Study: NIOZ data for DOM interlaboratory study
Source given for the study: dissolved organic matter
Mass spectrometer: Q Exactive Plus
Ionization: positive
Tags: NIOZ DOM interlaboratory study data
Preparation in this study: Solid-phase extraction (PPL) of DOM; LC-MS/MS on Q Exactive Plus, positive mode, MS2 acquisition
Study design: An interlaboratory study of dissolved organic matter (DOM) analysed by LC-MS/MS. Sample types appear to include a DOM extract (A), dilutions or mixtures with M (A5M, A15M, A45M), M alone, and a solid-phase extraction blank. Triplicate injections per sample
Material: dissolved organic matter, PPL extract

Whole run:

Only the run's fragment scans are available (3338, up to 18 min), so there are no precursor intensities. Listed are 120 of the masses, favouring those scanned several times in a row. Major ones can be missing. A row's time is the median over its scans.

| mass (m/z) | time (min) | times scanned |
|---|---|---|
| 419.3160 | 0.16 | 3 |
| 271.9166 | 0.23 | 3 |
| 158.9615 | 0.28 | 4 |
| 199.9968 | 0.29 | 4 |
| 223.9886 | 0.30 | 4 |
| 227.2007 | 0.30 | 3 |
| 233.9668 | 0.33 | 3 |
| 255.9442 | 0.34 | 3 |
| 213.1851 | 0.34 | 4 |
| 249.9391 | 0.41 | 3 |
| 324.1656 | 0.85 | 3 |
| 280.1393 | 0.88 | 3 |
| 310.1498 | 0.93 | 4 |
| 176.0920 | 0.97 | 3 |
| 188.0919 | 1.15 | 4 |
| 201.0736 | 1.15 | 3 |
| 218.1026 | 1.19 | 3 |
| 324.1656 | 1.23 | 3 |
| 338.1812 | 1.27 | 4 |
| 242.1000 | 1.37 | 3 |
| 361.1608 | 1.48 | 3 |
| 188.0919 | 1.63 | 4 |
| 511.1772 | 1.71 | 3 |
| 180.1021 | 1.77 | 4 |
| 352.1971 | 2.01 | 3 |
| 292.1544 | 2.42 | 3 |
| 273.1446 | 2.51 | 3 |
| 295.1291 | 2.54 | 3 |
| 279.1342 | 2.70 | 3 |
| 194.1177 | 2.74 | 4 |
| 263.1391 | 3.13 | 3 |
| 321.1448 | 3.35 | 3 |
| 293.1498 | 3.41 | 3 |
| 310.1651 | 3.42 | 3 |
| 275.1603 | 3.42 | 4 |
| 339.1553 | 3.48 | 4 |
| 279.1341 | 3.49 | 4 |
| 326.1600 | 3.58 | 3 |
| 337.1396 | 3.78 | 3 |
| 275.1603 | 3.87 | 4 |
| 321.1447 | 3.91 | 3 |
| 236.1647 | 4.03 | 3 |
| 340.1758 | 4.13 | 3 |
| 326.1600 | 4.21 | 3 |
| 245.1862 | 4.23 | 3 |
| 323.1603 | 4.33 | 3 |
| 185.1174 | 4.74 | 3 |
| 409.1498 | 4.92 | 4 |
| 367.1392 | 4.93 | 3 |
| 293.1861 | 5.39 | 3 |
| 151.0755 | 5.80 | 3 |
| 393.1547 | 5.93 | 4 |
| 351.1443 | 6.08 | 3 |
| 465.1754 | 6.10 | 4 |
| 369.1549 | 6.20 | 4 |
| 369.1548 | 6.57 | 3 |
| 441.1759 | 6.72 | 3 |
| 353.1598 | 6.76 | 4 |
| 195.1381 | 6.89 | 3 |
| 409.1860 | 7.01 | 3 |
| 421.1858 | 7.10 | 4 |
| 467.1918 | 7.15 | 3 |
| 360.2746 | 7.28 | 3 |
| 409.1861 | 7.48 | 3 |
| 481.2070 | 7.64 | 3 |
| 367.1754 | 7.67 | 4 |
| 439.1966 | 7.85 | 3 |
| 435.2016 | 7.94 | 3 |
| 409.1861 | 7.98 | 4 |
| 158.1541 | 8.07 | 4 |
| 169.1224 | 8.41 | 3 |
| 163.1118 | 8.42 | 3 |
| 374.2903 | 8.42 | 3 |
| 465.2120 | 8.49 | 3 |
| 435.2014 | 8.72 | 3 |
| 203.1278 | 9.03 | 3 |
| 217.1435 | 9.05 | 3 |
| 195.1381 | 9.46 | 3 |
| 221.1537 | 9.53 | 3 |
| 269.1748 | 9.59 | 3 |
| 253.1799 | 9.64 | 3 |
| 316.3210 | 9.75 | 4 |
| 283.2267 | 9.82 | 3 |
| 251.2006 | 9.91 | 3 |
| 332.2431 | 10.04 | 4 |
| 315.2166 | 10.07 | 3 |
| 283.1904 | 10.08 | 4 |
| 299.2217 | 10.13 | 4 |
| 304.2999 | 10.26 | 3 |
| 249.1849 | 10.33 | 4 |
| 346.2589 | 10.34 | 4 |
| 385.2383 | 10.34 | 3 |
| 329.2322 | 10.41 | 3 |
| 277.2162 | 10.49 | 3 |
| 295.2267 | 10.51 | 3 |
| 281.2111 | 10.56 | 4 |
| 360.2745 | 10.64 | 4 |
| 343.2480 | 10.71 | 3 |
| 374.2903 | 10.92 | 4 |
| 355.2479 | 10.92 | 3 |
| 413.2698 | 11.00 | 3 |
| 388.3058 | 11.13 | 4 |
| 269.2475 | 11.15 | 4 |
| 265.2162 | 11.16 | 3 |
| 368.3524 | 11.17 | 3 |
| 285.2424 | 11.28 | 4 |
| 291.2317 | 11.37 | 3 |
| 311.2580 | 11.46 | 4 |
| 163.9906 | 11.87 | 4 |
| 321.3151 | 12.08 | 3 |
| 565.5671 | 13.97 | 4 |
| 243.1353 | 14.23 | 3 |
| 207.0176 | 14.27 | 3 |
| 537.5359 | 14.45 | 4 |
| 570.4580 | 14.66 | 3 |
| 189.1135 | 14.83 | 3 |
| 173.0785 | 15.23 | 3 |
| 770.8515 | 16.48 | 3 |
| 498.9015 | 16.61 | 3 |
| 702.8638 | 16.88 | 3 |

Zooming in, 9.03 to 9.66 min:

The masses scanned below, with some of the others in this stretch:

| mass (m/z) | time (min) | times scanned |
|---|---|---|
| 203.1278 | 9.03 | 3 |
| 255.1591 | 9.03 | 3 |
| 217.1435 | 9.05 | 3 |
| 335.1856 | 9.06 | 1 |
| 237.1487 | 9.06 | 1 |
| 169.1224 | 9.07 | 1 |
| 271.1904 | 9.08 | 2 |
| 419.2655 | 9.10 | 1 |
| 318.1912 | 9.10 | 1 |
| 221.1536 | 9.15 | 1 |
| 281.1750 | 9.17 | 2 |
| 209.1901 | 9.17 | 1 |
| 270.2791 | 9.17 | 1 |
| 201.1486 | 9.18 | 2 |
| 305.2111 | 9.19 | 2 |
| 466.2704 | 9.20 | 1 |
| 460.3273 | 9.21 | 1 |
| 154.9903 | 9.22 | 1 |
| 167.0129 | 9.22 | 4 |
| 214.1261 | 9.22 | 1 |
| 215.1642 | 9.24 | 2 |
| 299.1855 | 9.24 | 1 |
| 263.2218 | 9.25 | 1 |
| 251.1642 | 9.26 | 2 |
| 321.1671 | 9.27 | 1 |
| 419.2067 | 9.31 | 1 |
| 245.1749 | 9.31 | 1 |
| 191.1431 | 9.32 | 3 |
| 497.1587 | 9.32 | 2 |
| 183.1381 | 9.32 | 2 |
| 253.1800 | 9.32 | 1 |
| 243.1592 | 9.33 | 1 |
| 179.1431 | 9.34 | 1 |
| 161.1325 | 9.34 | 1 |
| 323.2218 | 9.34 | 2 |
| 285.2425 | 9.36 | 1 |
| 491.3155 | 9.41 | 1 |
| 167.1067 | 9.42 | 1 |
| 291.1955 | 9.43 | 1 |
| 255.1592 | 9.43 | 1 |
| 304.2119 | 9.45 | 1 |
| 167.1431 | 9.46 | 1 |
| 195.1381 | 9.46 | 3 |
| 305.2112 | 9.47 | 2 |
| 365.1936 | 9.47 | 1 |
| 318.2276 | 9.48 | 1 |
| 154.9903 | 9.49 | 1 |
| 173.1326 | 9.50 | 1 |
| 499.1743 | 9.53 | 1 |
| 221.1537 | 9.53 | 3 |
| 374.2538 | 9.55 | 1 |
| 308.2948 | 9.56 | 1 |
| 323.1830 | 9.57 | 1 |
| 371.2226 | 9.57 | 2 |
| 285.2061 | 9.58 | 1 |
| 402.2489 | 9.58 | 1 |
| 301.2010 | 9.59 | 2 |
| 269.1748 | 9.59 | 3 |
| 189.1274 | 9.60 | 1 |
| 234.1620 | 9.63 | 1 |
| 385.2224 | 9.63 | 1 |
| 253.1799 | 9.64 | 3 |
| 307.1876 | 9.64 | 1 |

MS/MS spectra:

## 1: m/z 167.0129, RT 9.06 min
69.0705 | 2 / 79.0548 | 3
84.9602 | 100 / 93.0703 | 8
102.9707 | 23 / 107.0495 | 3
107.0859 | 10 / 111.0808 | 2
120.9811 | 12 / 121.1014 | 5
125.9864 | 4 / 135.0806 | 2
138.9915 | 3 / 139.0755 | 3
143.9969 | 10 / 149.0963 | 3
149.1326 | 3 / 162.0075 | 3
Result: Reads as inorganic or metal-containing ion. (p = 0.80)

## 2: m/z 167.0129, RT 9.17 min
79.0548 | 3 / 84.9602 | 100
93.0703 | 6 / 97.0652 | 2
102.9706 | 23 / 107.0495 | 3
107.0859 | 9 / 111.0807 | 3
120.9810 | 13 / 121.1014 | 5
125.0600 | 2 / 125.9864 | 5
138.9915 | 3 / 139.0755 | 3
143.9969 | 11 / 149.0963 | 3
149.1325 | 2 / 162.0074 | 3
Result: Reads as inorganic or metal-containing ion. (p = 0.80)

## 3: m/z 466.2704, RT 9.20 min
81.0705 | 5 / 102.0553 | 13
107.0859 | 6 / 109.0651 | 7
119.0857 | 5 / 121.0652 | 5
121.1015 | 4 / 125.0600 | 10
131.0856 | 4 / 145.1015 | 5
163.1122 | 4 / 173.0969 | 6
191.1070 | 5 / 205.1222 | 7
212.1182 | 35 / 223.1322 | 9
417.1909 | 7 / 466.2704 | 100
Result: Tentative formulas, best first: C27H36N3O4+, score 0.74. Top candidate: [M+H]+ of C27H35N3O4. Under C27H36N3O4+: peaks explained: 212.1182 C13H14N3+, 205.1222 C13H17O2+, 191.1070 C12H15O2+, 173.0969 C12H13O+, 163.1122 C11H15O+, 145.1015 C11H13+, 131.0856 C10H11+, 125.0600 C7H9O2+, 121.1015 C9H13+, 121.0652 C8H9O+, 119.0857 C9H11+, 109.0651 C7H9O+, 107.0859 C8H11+, 102.0553 C4H8NO2+, 81.0705 C6H9+.

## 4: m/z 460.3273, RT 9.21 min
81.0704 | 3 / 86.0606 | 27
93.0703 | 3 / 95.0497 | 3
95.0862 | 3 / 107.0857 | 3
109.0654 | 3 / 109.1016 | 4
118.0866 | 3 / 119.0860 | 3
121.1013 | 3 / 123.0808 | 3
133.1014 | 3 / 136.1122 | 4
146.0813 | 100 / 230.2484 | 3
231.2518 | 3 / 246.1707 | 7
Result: Fragments with one fitting formula: 146.0813 C6H12NO3+, 86.0606 C4H8NO+. Tentative formulas, best first: C24H46NO7+, score 0.81.

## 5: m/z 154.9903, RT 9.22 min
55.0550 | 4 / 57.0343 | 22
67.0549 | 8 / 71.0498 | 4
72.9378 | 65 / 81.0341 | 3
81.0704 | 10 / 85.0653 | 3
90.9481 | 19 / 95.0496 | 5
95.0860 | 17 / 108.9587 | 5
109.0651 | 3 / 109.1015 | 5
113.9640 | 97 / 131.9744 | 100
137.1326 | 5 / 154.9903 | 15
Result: Reads as inorganic or metal-containing ion. (p = 0.80)

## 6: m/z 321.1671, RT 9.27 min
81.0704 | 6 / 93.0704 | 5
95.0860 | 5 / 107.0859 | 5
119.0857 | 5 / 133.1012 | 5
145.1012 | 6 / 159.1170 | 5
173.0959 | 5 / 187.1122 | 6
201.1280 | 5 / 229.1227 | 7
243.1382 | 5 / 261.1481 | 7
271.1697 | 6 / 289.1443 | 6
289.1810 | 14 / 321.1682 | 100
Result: Composition C16H26NaO5+; not identified further. Another ion of the same compound would help confirm this. (p = 0.90).
Peak formulas, by exact mass:
  m/z 81.0704 C6H9+
  m/z 93.0704 C7H9+
  m/z 95.0860 C7H11+
  m/z 107.0859 C8H11+
  m/z 119.0857 C9H11+
  m/z 133.1012 C10H13+ loss of C6H13NaO5
  m/z 145.1012 C11H13+
  m/z 159.1170 C12H15+
  m/z 173.0959 C12H13O+
  m/z 187.1122 C13H15O+
  m/z 201.1280 C14H17O+
  m/z 229.1227 C15H17O2+
  m/z 243.1382 C16H19O2+
  m/z 321.1682 precursor

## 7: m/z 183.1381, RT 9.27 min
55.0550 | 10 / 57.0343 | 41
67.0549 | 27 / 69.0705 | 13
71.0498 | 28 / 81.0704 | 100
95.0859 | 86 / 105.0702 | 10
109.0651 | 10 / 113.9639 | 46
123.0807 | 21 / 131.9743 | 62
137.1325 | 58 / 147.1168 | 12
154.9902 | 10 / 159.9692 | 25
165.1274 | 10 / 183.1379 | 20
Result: Likely formula C11H18O2 ([M+H]+, ion C11H19O2+). (p = 0.87).
Peak formulas, by exact mass:
  m/z 55.0550 C4H7+ loss of C7H12O2
  m/z 57.0343 C3H5O+ loss of C8H14O
  m/z 67.0549 C5H7+ loss of C6H12O2
  m/z 69.0705 C5H9+ loss of C6H10O2
  m/z 71.0498 C4H7O+ loss of C7H12O
  m/z 81.0704 C6H9+ loss of C5H10O2
  m/z 95.0859 C7H11+ loss of C4H8O2
  m/z 105.0702 C8H9+
  m/z 109.0651 C7H9O+ loss of C4H10O
  m/z 123.0807 C8H11O+ loss of C3H8O
  m/z 137.1325 C10H17+ loss of CH2O2
  m/z 147.1168 C11H15+ loss of 2 H2O
  m/z 165.1274 C11H17O+ loss of H2O
  m/z 183.1379 precursor

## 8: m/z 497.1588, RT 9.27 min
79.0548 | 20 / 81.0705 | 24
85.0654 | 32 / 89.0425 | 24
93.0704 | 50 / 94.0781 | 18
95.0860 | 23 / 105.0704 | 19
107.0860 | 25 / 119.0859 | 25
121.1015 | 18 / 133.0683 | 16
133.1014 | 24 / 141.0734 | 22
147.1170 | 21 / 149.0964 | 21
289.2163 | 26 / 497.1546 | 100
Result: Fragments with one fitting formula: 149.0964 C10H13O+, 147.1170 C11H15+, 133.1014 C10H13+, 121.1015 C9H13+, 119.0859 C9H11+, 107.0860 C8H11+, 105.0704 C8H9+, 95.0860 C7H11+, 93.0704 C7H9+, 85.0654 C5H9O+, 81.0705 C6H9+, 79.0548 C6H7+. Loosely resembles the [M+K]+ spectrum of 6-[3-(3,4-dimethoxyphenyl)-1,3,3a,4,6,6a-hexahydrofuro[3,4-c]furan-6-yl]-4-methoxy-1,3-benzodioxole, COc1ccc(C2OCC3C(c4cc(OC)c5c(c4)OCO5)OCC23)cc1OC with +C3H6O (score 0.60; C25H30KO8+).

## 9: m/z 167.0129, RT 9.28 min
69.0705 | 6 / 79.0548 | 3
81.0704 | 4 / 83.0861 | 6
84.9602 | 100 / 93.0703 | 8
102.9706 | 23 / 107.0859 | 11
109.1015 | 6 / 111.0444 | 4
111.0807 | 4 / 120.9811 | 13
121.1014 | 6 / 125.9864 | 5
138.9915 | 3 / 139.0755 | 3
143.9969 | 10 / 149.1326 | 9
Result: Reads as inorganic or metal-containing ion. A better scan would help confirm this. (p = 0.78)

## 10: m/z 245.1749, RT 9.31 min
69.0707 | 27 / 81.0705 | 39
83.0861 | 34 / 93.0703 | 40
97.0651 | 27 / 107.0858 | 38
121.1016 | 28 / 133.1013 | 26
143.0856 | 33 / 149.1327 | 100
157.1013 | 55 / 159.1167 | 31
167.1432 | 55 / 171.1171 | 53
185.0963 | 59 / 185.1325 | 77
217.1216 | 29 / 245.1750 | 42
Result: [M+H]+ of C13H24O4; a weak lead is 12-methoxy-12-oxododecanoic acid, COC(=O)CCCCCCCCCCC(=O)O or something close to it. (p = 0.51).
Ranked candidates for C13H24O4 [M+H]+:
  0.35 12-methoxy-12-oxododecanoic acid, COC(=O)CCCCCCCCCCC(=O)O
  0.11 Brassylic acid, O=C(O)CCCCCCCCCCCC(=O)O
  0.54 none of these
Peak formulas, by exact mass:
  m/z 69.0707 C5H9+ loss of C8H16O4
  m/z 81.0705 C6H9+ loss of C7H16O4
  m/z 83.0861 C6H11+ loss of C7H14O4
  m/z 93.0703 C7H9+
  m/z 97.0651 C6H9O+ loss of C7H16O3
  m/z 107.0858 C8H11+
  m/z 121.1016 C9H13+
  m/z 133.1013 C10H13+
  m/z 143.0856 C11H11+
  m/z 149.1327 C11H17+
  m/z 157.1013 C12H13+
  m/z 159.1167 C12H15+
  m/z 167.1432 C11H19O+ loss of C2H6O3
  m/z 245.1750 precursor

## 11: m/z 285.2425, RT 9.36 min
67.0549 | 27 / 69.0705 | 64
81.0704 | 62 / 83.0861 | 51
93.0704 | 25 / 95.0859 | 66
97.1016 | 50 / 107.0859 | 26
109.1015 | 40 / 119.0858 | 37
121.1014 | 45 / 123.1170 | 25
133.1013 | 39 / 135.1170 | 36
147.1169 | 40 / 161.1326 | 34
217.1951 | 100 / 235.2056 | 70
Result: Composition C17H33O3+; not identified further. (p = 1.00).
Peak formulas, by exact mass:
  m/z 67.0549 C5H7+
  m/z 69.0705 C5H9+
  m/z 81.0704 C6H9+
  m/z 83.0861 C6H11+
  m/z 93.0704 C7H9+
  m/z 95.0859 C7H11+ loss of C10H22O3
  m/z 97.1016 C7H13+ loss of C10H20O3
  m/z 107.0859 C8H11+
  m/z 109.1015 C8H13+ loss of C9H20O3
  m/z 119.0858 C9H11+
  m/z 121.1014 C9H13+
  m/z 123.1170 C9H15+ loss of C8H18O3
  m/z 133.1013 C10H13+
  m/z 135.1170 C10H15+
  m/z 147.1169 C11H15+
  m/z 217.1951 C16H25+
  m/z 235.2056 C16H27O+

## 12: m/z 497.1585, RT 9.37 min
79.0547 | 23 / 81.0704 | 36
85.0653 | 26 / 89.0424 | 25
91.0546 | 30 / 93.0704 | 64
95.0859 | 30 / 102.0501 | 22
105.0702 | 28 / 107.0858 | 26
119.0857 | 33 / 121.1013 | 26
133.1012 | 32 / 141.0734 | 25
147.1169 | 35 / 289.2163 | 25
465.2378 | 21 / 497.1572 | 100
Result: Fragments with one fitting formula: 147.1169 C11H15+, 133.1012 C10H13+, 121.1013 C9H13+, 119.0857 C9H11+, 107.0858 C8H11+, 105.0702 C8H9+, 95.0859 C7H11+, 93.0704 C7H9+, 91.0546 C7H7+, 85.0653 C5H9O+, 81.0704 C6H9+, 79.0547 C6H7+. Tentative formulas, best first: C22H29N2O9S+, score 0.38. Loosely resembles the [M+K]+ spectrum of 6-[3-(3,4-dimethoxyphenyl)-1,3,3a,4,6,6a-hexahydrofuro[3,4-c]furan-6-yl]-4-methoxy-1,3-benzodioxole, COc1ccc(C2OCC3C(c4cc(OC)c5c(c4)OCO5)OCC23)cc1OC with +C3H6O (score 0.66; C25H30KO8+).

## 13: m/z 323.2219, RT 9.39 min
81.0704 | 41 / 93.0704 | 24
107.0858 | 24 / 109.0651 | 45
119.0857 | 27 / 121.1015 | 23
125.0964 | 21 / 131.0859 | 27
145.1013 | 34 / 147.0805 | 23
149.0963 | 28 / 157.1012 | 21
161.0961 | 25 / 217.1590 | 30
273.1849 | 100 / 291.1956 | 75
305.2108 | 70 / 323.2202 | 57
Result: Precursor loses CH4O to 291.1956. Fragments with one fitting formula: 161.0961 C11H13O+, 149.0963 C10H13O+, 147.0805 C10H11O+, 145.1013 C11H13+, 131.0859 C10H11+, 125.0964 C8H13O+, 121.1015 C9H13+, 119.0857 C9H11+, 109.0651 C7H9O+, 107.0858 C8H11+, 93.0704 C7H9+, 81.0704 C6H9+.

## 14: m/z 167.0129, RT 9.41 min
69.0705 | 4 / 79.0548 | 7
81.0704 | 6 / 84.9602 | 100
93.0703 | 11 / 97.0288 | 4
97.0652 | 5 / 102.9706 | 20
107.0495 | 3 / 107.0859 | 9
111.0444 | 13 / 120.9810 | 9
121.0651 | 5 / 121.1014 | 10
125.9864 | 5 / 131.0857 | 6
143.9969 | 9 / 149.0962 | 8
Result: Reads as inorganic or metal-containing ion. A better scan would help confirm this. (p = 0.78)

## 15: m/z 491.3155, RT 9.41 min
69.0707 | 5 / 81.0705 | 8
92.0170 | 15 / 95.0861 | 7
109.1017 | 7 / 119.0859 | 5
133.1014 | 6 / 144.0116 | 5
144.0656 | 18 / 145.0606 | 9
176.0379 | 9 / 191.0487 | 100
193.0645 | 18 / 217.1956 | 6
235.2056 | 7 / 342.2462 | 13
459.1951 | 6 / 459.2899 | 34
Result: Precursor loses CH4O to 459.2899. Fragments with one fitting formula: 144.0656 C6H10NO3+, 133.1014 C10H13+, 109.1017 C8H13+, 95.0861 C7H11+, 81.0705 C6H9+. Tentative formulas, best first: C24H47N2O6S+, score 0.27.

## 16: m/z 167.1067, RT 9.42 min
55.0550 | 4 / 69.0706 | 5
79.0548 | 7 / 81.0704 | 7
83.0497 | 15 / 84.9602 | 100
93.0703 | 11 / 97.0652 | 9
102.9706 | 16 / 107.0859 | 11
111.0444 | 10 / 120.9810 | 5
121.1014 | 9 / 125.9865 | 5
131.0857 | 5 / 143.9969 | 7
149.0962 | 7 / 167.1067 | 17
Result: Likely formula C10H14O2 ([M+H]+, ion C10H15O2+). Much of the strong signal is not assigned to this ion.

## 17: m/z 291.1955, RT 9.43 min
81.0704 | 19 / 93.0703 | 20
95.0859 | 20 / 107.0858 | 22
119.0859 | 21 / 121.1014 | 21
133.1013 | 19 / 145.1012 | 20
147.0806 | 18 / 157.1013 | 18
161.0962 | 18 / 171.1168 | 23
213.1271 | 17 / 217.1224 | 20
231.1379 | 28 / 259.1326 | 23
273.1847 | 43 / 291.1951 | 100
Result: Composition C18H27O3+; not identified further. (p = 1.00).
Peak formulas, by exact mass:
  m/z 81.0704 C6H9+
  m/z 93.0703 C7H9+ loss of C11H18O3
  m/z 95.0859 C7H11+ loss of C11H16O3
  m/z 107.0858 C8H11+ loss of C10H16O3
  m/z 119.0859 C9H11+ loss of C9H16O3
  m/z 121.1014 C9H13+ loss of C9H14O3
  m/z 133.1013 C10H13+ loss of C8H14O3
  m/z 145.1012 C11H13+ loss of C7H14O3
  m/z 147.0806 C10H11O+ loss of C8H16O2
  m/z 157.1013 C12H13+ loss of C6H14O3
  m/z 161.0962 C11H13O+ loss of C7H14O2
  m/z 171.1168 C13H15+ loss of C5H12O3
  m/z 213.1271 C15H17O+
  m/z 217.1224 C14H17O2+ loss of C4H10O
  m/z 231.1379 C15H19O2+ loss of C3H8O
  m/z 291.1951 precursor

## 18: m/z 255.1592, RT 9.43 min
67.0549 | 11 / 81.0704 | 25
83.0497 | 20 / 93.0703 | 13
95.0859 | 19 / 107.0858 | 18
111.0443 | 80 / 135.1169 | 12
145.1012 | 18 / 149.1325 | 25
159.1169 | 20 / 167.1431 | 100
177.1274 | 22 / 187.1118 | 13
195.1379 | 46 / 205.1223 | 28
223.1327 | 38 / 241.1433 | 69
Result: Likely formula C14H22O4 ([M+H]+, ion C14H23O4+). (p = 0.81).
Peak formulas, by exact mass:
  m/z 67.0549 C5H7+ loss of C9H16O4
  m/z 81.0704 C6H9+ loss of C8H14O4
  m/z 83.0497 C5H7O+ loss of C9H16O3
  m/z 93.0703 C7H9+ loss of C7H14O4
  m/z 95.0859 C7H11+ loss of C7H12O4
  m/z 107.0858 C8H11+ loss of C6H12O4
  m/z 111.0443 C6H7O2+ loss of C8H16O2
  m/z 135.1169 C10H15+ loss of C4H8O4
  m/z 145.1012 C11H13+
  m/z 149.1325 C11H17+ loss of C3H6O4
  m/z 159.1169 C12H15+
  m/z 167.1431 C11H19O+ loss of C3H4O3
  m/z 177.1274 C12H17O+ loss of C2H6O3
  m/z 187.1118 C13H15O+
  m/z 195.1379 C12H19O2+ loss of C2H4O2
  m/z 205.1223 C13H17O2+
  m/z 223.1327 C13H19O3+ loss of CH4O
  m/z 241.1433 C13H21O4+ loss of CH2

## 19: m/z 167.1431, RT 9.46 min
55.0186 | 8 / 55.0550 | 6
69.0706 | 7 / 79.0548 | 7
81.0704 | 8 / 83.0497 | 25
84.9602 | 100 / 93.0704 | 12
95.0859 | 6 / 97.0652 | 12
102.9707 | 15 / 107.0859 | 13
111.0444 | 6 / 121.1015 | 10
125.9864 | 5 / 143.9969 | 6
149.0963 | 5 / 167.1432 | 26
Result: Likely formula C11H18O ([M+H]+, ion C11H19O+). Much of the strong signal is not assigned to this ion.

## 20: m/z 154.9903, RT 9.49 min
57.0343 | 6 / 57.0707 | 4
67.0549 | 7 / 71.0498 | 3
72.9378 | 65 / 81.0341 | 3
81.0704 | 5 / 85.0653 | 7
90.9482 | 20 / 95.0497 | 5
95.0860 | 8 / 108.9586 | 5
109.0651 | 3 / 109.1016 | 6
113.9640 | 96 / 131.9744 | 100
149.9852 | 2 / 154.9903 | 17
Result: Reads as inorganic or metal-containing ion. (p = 0.80)

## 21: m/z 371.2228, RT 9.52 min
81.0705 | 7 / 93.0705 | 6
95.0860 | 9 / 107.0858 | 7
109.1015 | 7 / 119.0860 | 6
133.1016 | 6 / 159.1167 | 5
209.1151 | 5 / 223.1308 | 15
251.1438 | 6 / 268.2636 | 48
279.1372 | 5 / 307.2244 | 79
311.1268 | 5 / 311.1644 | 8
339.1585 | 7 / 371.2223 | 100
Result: Ion formula probably C23H31O4+.

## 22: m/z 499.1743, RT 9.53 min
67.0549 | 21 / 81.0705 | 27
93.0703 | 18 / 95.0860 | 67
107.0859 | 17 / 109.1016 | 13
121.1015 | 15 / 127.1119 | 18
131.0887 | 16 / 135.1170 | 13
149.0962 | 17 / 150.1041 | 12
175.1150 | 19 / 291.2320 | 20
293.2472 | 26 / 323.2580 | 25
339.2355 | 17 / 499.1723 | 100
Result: Fragments with one fitting formula: 149.0962 C10H13O+, 135.1170 C10H15+, 127.1119 C8H15O+, 121.1015 C9H13+, 109.1016 C8H13+, 107.0859 C8H11+, 95.0860 C7H11+, 93.0703 C7H9+, 81.0705 C6H9+, 67.0549 C5H7+.

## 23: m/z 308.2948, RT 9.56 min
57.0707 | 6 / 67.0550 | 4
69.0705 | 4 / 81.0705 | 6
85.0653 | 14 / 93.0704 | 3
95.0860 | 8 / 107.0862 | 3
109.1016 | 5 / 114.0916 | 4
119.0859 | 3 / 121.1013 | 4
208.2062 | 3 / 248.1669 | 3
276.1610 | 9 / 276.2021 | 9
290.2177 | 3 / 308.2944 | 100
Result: Ion formula probably C20H38NO+. The call may need more than this one scan. (p = 0.81).
Peak formulas, by exact mass:
  m/z 57.0707 C4H9+
  m/z 67.0550 C5H7+
  m/z 69.0705 C5H9+
  m/z 81.0705 C6H9+
  m/z 85.0653 C5H9O+
  m/z 93.0704 C7H9+
  m/z 95.0860 C7H11+
  m/z 107.0862 C8H11+
  m/z 109.1016 C8H13+ loss of C12H25NO
  m/z 114.0916 C6H12NO+ loss of C14H26
  m/z 119.0859 C9H11+
  m/z 121.1013 C9H13+ loss of C11H25NO
  m/z 208.2062 C14H26N+ loss of C6H12O
  m/z 308.2944 precursor

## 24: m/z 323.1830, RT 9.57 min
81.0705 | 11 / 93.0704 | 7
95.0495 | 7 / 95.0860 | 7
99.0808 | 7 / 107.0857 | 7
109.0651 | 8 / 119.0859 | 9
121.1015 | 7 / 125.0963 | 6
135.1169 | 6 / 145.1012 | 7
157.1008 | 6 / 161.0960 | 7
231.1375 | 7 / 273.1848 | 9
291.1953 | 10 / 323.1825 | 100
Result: Likely formula C16H28O5 ([M+Na]+, ion C16H28NaO5+). (p = 0.87).
Peak formulas, by exact mass:
  m/z 81.0705 C6H9+
  m/z 93.0704 C7H9+
  m/z 95.0495 C6H7O+
  m/z 95.0860 C7H11+
  m/z 99.0808 C6H11O+
  m/z 107.0857 C8H11+
  m/z 109.0651 C7H9O+
  m/z 119.0859 C9H11+
  m/z 121.1015 C9H13+
  m/z 125.0963 C8H13O+ loss of C8H15NaO4
  m/z 135.1169 C10H15+ loss of C6H13NaO5
  m/z 145.1012 C11H13+
  m/z 157.1008 C12H13+
  m/z 161.0960 C11H13O+
  m/z 323.1825 precursor

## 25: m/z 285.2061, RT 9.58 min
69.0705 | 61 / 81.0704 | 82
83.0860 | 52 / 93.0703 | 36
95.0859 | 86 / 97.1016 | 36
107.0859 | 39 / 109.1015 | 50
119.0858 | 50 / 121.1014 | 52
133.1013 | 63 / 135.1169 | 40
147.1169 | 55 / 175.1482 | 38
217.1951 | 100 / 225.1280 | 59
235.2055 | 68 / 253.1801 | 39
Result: Composition C16H29O4+; not identified further. (p = 1.00).
Peak formulas, by exact mass:
  m/z 69.0705 C5H9+
  m/z 81.0704 C6H9+
  m/z 83.0860 C6H11+
  m/z 93.0703 C7H9+ loss of C9H20O4
  m/z 95.0859 C7H11+ loss of C9H18O4
  m/z 97.1016 C7H13+ loss of C9H16O4
  m/z 107.0859 C8H11+ loss of C8H18O4
  m/z 109.1015 C8H13+ loss of C8H16O4
  m/z 119.0858 C9H11+
  m/z 121.1014 C9H13+ loss of C7H16O4
  m/z 133.1013 C10H13+
  m/z 135.1169 C10H15+ loss of C6H14O4
  m/z 147.1169 C11H15+
  m/z 175.1482 C13H19+
  m/z 253.1801 C15H25O3+ loss of CH4O

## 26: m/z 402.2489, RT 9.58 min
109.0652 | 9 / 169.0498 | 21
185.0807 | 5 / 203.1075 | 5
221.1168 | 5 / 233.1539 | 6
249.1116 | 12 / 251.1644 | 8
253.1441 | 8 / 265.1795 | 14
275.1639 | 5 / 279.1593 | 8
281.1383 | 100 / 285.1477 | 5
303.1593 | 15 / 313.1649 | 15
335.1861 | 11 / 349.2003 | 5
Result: Likely formula C20H32O7 ([M+NH4]+, ion C20H36NO7+). Much of the strong signal is not assigned to this ion.

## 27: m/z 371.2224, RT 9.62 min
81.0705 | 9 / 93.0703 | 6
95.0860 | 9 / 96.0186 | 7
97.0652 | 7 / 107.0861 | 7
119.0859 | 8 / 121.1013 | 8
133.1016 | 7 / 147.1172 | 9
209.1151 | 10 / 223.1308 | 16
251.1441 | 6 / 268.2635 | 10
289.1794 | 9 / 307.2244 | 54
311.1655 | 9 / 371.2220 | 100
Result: Ion formula probably C23H31O4+.

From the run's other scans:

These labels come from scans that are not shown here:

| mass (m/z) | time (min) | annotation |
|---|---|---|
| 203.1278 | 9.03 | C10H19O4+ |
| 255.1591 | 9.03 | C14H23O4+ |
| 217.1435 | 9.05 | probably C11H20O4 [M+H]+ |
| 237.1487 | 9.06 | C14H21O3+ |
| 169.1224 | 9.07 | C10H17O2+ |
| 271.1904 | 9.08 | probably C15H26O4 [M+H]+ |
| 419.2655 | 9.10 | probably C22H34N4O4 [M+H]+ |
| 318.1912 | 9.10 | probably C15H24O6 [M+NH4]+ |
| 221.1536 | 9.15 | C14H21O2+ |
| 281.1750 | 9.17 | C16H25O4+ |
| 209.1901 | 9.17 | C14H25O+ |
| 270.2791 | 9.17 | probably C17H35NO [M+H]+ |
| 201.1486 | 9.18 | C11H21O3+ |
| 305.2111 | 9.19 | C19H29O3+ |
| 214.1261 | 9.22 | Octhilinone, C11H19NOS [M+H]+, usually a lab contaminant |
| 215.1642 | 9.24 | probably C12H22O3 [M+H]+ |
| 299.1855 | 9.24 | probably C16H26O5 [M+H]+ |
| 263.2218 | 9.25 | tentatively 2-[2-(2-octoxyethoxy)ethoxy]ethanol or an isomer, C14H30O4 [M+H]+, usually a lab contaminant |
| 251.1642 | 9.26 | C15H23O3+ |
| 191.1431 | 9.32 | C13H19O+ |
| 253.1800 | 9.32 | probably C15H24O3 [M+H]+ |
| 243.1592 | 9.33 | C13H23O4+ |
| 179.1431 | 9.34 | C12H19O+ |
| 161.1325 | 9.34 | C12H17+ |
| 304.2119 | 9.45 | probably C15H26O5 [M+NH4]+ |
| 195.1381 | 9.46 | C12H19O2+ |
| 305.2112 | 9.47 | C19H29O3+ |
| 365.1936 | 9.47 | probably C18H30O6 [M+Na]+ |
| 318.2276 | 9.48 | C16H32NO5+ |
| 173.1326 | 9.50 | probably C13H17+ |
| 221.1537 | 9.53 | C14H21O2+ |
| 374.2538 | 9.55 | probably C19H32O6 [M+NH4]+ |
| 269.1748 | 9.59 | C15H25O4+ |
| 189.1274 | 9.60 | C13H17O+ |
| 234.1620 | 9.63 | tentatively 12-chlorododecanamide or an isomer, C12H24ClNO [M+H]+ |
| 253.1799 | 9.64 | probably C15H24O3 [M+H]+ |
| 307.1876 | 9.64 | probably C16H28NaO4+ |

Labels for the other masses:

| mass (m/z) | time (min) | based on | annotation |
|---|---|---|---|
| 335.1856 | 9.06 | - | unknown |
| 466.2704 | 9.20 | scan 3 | unknown |
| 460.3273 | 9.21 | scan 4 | unknown |
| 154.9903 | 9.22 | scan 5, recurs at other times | probably an inorganic or metal-containing ion (perhaps background, or a peak's tail) |
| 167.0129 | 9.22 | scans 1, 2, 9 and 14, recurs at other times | probably an inorganic or metal-containing ion (perhaps background, or a peak's tail) |
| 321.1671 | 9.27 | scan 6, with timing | probably [M+Na]+ of the molecule that gives 299.1855 (C16H26O5) |
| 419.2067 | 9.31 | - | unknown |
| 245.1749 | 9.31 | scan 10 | tentatively 12-methoxy-12-oxododecanoic acid or an isomer, C13H24O4 [M+H]+ |
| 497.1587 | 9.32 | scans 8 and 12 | unknown |
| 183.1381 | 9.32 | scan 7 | probably C11H18O2 [M+H]+ |
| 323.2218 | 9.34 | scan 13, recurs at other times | unknown (perhaps background, or a peak's tail) |
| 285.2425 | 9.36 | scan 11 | C17H33O3+ |
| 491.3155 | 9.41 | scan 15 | unknown |
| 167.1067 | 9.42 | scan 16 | probably C10H14O2 [M+H]+ (the spectrum may be mixed) |
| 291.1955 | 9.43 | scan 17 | C18H27O3+ |
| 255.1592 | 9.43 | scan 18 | probably C14H22O4 [M+H]+ |
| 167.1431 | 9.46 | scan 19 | probably C11H18O [M+H]+ (the spectrum may be mixed) |
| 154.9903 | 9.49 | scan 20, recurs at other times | probably an inorganic or metal-containing ion (perhaps background, or a peak's tail) |
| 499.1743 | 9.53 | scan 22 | unknown |
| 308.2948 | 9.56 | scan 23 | tentatively C20H38NO+ |
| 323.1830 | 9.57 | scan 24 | probably C16H28O5 [M+Na]+ |
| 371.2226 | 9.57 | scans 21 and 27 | tentatively C23H31O4+ |
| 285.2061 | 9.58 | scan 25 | C16H29O4+ |
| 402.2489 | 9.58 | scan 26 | probably C20H32O7 [M+NH4]+ (the spectrum may be mixed) |
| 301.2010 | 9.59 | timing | probably [M+H]+ of the molecule that gives 323.1830 (C16H28O5) |
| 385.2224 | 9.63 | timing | probably [M+H]+ of the molecule that gives 402.2489 (C20H32O7) |

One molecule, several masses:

- At 9.24 min, 2 masses probably come from one molecule, C16H26O5: 299.1855 [M+H]+ and 321.1671 [M+Na]+.
- At 9.57 min, 2 masses probably come from one molecule, C16H28O5: 323.1830 [M+Na]+ and 301.2010 [M+H]+.
- At 9.58 min, 2 masses probably come from one molecule, C20H32O7: 402.2489 [M+NH4]+ and 385.2224 [M+H]+.